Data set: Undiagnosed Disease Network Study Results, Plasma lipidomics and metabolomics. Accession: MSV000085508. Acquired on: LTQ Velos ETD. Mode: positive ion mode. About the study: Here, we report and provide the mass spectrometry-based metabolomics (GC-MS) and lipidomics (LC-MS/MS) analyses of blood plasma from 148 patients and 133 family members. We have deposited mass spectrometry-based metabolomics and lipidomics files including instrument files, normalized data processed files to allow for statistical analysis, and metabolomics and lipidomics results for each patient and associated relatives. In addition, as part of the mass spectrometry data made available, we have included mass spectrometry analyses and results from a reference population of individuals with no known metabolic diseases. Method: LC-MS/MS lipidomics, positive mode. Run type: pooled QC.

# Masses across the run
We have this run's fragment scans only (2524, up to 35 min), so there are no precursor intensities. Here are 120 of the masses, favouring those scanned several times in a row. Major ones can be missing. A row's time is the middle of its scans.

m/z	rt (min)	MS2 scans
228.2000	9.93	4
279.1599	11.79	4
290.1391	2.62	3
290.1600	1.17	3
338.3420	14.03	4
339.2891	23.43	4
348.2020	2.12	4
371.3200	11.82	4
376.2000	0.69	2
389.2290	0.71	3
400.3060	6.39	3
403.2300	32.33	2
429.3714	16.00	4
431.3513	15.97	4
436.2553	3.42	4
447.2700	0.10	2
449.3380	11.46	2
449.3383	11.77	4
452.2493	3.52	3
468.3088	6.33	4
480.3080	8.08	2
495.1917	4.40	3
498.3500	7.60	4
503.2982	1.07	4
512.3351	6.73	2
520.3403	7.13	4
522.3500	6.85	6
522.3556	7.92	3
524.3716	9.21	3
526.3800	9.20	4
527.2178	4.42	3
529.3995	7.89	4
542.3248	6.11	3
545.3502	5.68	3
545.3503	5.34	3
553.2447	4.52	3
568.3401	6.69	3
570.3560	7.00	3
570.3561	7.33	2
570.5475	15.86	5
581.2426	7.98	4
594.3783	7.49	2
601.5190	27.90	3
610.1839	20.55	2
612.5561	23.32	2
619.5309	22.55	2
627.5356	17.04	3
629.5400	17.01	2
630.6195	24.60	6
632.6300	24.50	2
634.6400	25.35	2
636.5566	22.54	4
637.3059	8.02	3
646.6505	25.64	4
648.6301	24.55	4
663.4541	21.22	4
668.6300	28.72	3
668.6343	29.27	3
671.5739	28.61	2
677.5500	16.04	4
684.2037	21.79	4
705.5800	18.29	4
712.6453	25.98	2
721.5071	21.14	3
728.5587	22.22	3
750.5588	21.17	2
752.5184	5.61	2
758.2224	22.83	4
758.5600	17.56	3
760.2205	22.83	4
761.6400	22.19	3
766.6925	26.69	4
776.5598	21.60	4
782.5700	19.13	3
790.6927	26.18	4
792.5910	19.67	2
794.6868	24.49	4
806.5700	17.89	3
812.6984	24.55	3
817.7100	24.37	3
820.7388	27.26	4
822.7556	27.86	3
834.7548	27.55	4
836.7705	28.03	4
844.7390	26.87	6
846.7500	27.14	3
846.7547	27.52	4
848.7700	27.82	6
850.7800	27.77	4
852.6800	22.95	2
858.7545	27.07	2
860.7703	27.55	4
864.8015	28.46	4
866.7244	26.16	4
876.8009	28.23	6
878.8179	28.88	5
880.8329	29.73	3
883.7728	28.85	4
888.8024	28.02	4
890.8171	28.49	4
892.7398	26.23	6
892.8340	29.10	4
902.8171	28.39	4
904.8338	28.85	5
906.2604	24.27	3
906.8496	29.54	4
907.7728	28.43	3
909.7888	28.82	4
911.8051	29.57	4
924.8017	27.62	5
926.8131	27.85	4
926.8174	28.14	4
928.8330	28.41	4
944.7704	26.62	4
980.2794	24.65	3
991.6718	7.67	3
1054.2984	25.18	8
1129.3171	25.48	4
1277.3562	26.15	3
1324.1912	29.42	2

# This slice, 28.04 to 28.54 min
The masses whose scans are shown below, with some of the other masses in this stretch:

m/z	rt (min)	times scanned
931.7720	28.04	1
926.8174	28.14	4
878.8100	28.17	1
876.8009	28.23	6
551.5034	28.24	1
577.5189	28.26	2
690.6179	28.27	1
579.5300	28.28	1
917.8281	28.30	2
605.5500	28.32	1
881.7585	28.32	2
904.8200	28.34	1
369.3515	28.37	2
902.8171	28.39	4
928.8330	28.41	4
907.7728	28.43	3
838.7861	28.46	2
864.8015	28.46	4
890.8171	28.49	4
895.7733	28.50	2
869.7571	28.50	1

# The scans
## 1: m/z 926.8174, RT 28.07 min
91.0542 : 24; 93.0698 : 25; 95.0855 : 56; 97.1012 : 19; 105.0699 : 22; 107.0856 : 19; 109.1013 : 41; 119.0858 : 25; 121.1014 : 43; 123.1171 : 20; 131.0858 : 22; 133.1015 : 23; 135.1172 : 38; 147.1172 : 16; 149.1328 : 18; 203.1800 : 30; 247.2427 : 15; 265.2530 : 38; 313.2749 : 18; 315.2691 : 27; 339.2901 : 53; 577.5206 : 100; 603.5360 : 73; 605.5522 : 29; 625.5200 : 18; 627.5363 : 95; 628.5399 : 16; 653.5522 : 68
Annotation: Level 3: TG 56:5 | C59H104O6 | [M+NH4]+. Sum composition; the individual chains are not resolved.
Peak assignments: 91.0542: C7H7+; 93.0698: C7H9+; 95.0855: C7H11+; 97.1012: C7H13+; 105.0699: C8H9+; 107.0856: C8H11+; 109.1013: C8H13+; 119.0858: C9H11+; 121.1014: C9H13+; 123.1171: C9H15+; 131.0858: C10H11+; 133.1015: C10H13+; 135.1172: C10H15+; 147.1172: C11H15+; 149.1328: C11H17+; 203.1800: C15H23+; 247.2427: C18H31+; 265.2530: C18H33O+; 313.2749: C19H37O3+; 315.2691: C22H35O+; 339.2901: C21H39O3+; 577.5206: C37H69O4+; 603.5360: C39H71O4+; 605.5522: C39H73O4+; 625.5200: C41H69O4+; 627.5363: C41H71O4+; 653.5522: C43H73O4+

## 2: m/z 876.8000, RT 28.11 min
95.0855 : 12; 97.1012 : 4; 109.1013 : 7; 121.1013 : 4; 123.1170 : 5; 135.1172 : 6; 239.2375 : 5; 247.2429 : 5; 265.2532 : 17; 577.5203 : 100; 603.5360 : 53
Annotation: triacylglycerol; TG 52:2; C55H102O6; [M+NH4]+.
Peak assignments: 95.0855: C7H11+; 97.1012: C7H13+; 109.1013: C8H13+; 121.1013: C9H13+; 123.1170: C9H15+; 135.1172: C10H15+; 239.2375: C16H31O+; 247.2429: C18H31+; 265.2532: C18H33O+; 577.5203: C37H69O4+; 603.5360: C39H71O4+

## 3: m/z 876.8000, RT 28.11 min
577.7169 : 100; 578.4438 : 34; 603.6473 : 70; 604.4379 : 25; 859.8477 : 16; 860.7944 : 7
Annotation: Ion formula C55H106NO6+; adduct and structure open. A better scan would help confirm this.

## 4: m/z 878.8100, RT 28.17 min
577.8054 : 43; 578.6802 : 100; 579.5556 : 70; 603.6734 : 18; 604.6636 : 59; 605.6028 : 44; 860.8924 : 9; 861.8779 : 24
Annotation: Tentative composition C55H106NO6+. What was isolated is the M+2 isotope of that ion.

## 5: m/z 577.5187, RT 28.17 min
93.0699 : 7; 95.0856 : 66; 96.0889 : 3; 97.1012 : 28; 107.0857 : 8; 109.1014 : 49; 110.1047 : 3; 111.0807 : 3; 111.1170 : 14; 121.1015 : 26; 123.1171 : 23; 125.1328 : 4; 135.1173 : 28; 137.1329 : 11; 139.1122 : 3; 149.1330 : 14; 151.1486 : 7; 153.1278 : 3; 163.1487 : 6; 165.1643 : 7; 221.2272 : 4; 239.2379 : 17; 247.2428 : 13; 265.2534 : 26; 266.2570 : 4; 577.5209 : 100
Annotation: Ion formula C37H69O4+; adduct and structure open. Likely class: Glycerolipids.
Peak assignments: 93.0699: C7H9+; 95.0856: C7H11+; 97.1012: C7H13+; 107.0857: C8H11+; 109.1014: C8H13+; 111.0807: C7H11O+; 111.1170: C8H15+; 121.1015: C9H13+; 123.1171: C9H15+; 125.1328: C9H17+; 135.1173: C10H15+; 137.1329: C10H17+; 139.1122: C9H15O+; 149.1330: C11H17+; 151.1486: C11H19+; 153.1278: C10H17O+; 163.1487: C12H19+; 165.1643: C12H21+; 221.2272: C16H29+; 239.2379: C16H31O+; 247.2428: C18H31+; 265.2534: C18H33O+; 577.5209: C37H69O4+ (precursor)

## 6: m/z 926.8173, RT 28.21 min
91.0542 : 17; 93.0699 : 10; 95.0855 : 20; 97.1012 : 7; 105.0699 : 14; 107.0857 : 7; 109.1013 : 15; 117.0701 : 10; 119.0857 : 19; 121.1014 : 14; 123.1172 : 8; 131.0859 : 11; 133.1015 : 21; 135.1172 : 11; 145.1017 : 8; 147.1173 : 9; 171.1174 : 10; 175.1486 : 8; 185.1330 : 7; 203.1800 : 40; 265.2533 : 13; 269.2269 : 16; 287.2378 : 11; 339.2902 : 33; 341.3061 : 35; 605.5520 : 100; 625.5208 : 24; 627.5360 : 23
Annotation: Lipid: TG 56:5 (C59H104O6, [M+NH4]+).
Peak assignments: 91.0542: C7H7+; 93.0699: C7H9+; 95.0855: C7H11+; 97.1012: C7H13+; 105.0699: C8H9+; 107.0857: C8H11+; 109.1013: C8H13+; 117.0701: C9H9+; 119.0857: C9H11+; 121.1014: C9H13+; 123.1172: C9H15+; 131.0859: C10H11+; 133.1015: C10H13+; 135.1172: C10H15+; 145.1017: C11H13+; 147.1173: C11H15+; 171.1174: C13H15+; 175.1486: C13H19+; 185.1330: C14H17+; 203.1800: C15H23+; 265.2533: C18H33O+; 269.2269: C20H29+; 287.2378: C20H31O+; 339.2902: C21H39O3+; 341.3061: C21H41O3+; 605.5520: C39H73O4+; 625.5208: C41H69O4+; 627.5360: C41H71O4+

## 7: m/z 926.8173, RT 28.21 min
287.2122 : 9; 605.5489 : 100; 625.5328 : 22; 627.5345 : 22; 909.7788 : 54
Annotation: Ion C59H108NO6+, likely [M+NH4]+ of C59H104O6; structure open. Likely class: Glycerolipids.
Peak assignments: 605.5489: C39H73O4+; 627.5345: C41H71O4+

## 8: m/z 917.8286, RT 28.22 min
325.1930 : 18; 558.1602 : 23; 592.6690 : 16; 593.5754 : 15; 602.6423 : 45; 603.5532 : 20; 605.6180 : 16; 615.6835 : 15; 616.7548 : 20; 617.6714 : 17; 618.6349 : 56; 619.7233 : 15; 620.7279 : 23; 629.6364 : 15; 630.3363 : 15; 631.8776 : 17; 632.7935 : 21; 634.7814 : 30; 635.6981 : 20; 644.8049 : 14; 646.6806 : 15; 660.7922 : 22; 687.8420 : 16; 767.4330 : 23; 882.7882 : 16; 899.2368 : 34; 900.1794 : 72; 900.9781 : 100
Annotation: Tentative composition C57H109N2O6+. A better scan would help confirm this.

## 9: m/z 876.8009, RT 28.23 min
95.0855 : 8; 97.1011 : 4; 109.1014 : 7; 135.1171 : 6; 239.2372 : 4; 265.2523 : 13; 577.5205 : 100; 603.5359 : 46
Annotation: Lipid: TG 52:2 (C55H102O6, [M+NH4]+). Only the total of carbons and double bonds is known.
Peak assignments: 95.0855: C7H11+; 97.1011: C7H13+; 109.1014: C8H13+; 135.1171: C10H15+; 239.2372: C16H31O+; 265.2523: C18H33O+; 577.5205: C37H69O4+; 603.5359: C39H71O4+

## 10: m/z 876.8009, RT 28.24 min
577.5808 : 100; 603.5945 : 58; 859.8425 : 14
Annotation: Ion formula C55H106NO6+; adduct and structure open. Likely class: Glycerolipids. A better scan would help confirm this.

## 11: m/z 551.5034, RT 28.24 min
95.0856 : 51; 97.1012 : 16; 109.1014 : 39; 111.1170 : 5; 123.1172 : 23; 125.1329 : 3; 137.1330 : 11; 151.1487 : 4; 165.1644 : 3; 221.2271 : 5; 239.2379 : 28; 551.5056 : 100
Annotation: Ion formula C35H67O4+; adduct and structure open. Likely class: Glycerolipids.
Peak assignments: 95.0856: C7H11+; 97.1012: C7H13+; 109.1014: C8H13+; 111.1170: C8H15+; 123.1172: C9H15+; 125.1329: C9H17+; 137.1330: C10H17+; 151.1487: C11H19+; 165.1644: C12H21+; 221.2271: C16H29+; 239.2379: C16H31O+; 551.5056: C35H67O4+ (precursor)

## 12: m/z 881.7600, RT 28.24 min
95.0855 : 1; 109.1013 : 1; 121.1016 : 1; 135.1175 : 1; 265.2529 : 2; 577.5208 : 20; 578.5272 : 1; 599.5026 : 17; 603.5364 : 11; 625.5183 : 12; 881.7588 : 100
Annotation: Ion C55H102NaO6+, likely [M+Na]+ of C55H102O6; structure open. Likely class: Glycerolipids.
Peak assignments: 95.0855: C7H11+; 109.1013: C8H13+; 121.1016: C9H13+; 135.1175: C10H15+; 265.2529: C18H33O+; 625.5183: C39H70NaO4+; 881.7588: C55H102NaO6+ (precursor)

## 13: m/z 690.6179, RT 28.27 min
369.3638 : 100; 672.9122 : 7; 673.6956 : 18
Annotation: Tentative composition C47H80NO2+. A better scan would help confirm this.

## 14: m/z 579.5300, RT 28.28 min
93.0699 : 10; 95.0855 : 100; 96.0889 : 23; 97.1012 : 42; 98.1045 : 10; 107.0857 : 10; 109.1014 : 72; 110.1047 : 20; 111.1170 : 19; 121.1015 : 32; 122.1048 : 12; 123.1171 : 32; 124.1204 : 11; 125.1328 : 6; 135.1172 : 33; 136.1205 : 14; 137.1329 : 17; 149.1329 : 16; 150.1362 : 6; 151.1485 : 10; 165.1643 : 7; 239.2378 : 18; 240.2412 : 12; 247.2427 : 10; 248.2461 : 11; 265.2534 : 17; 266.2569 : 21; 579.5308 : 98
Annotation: Low-mass fragments fit 165.1643 C12H21+, 151.1485 C11H19+, 149.1329 C11H17+, 137.1329 C10H17+, 135.1172 C10H15+, 125.1328 C9H17+, 123.1171 C9H15+, 121.1015 C9H13+, 111.1170 C8H15+, 109.1014 C8H13+, 107.0857 C8H11+, 97.1012 C7H13+, 95.0855 C7H11+, 93.0699 C7H9+. No formula scored well. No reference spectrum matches.

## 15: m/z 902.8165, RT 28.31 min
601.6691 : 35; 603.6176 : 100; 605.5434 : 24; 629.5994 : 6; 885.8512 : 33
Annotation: Ion formula C57H108NO6+; adduct and structure open. A better scan would help confirm this.

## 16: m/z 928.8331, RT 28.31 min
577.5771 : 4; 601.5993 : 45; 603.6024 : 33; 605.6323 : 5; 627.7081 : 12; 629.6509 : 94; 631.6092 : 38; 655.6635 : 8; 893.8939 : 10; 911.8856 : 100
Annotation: Tentative composition C59H110NO6+. A better scan would help confirm this.

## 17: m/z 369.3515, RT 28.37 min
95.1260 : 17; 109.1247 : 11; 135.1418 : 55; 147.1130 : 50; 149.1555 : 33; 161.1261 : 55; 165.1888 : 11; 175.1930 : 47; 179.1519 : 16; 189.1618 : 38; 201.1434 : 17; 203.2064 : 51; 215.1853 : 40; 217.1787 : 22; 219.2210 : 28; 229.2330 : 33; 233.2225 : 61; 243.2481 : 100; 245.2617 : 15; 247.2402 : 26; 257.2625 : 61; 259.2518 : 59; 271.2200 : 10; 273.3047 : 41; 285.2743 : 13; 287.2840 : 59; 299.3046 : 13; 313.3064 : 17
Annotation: Tentative composition C27H45+. A better scan would help confirm this. Some main peaks are unassigned, so the spectrum may be mixed.

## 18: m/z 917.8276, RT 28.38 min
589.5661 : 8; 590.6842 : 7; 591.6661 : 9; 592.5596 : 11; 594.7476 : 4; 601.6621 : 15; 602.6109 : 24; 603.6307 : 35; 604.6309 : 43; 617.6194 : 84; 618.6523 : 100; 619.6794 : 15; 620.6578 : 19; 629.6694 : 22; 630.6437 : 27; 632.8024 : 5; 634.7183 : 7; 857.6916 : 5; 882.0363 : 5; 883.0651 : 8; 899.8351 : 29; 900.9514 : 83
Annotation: Tentative composition C57H109N2O6+. This ion alone may not settle the call.
Peak assignments: 589.5661: C38H73N2O2+; 601.6621: C43H85+; 618.6523: C42H84NO+; 619.6794: C43H87O+; 629.6694: C43H85N2+

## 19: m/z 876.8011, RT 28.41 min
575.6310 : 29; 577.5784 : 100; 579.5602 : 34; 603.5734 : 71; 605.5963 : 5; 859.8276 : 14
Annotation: Tentative composition C55H106NO6+.
Peak assignments: 603.5734: C40H75O3+

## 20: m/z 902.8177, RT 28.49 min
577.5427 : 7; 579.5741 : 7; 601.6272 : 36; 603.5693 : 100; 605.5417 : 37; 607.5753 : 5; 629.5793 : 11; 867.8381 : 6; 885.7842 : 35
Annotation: Tentative composition C57H108NO6+.
Peak assignments: 579.5741: C38H75O3+; 601.6272: C42H81O+; 603.5693: C40H75O3+; 605.5417: C38H71NO4+•

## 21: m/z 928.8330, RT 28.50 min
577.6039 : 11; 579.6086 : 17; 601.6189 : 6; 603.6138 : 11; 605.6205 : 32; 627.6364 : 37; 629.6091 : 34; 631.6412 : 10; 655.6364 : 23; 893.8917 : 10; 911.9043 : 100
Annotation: Tentative composition C59H110NO6+.

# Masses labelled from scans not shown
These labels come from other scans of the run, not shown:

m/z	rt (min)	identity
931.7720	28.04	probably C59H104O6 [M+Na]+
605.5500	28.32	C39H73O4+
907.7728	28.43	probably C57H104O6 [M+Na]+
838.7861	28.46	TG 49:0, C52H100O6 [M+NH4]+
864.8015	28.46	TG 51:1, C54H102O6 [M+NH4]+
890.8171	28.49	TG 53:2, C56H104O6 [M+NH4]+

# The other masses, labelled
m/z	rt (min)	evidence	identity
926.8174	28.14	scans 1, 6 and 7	TG 56:5, C59H104O6 [M+NH4]+
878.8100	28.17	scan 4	perhaps an isotope peak of C55H106NO6+
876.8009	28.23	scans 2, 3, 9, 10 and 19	TG 52:2, C55H102O6 [M+NH4]+
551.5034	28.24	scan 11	C35H67O4+
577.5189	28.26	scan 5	C37H69O4+
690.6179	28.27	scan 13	tentatively C47H80NO2+
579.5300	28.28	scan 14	unassigned
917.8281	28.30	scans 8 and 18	tentatively C57H109N2O6+
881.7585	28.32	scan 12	probably C55H102O6 [M+Na]+
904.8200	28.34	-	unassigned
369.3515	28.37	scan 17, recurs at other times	tentatively C27H45+ (the spectrum may be mixed) (perhaps background, or a peak's tail)
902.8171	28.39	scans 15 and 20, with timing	probably [M+NH4]+ of the molecule that gives 907.7728 (C57H104O6)
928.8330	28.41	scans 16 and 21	tentatively C59H110NO6+
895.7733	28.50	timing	probably [M+Na]+ of the molecule that gives 890.8171 (TG 53:2)
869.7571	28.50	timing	probably [M+Na]+ of the molecule that gives 864.8015 (TG 51:1)

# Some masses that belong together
- At 28.43 min, 2 masses probably come from one molecule, C57H104O6: 907.7728 [M+Na]+ and 902.8171 [M+NH4]+.
- At 28.46 min, 2 masses probably come from one molecule, TG 51:1 (C54H102O6): 864.8015 [M+NH4]+ and 869.7571 [M+Na]+.
- At 28.49 min, 2 masses probably come from one molecule, TG 53:2 (C56H104O6): 890.8171 [M+NH4]+ and 895.7733 [M+Na]+.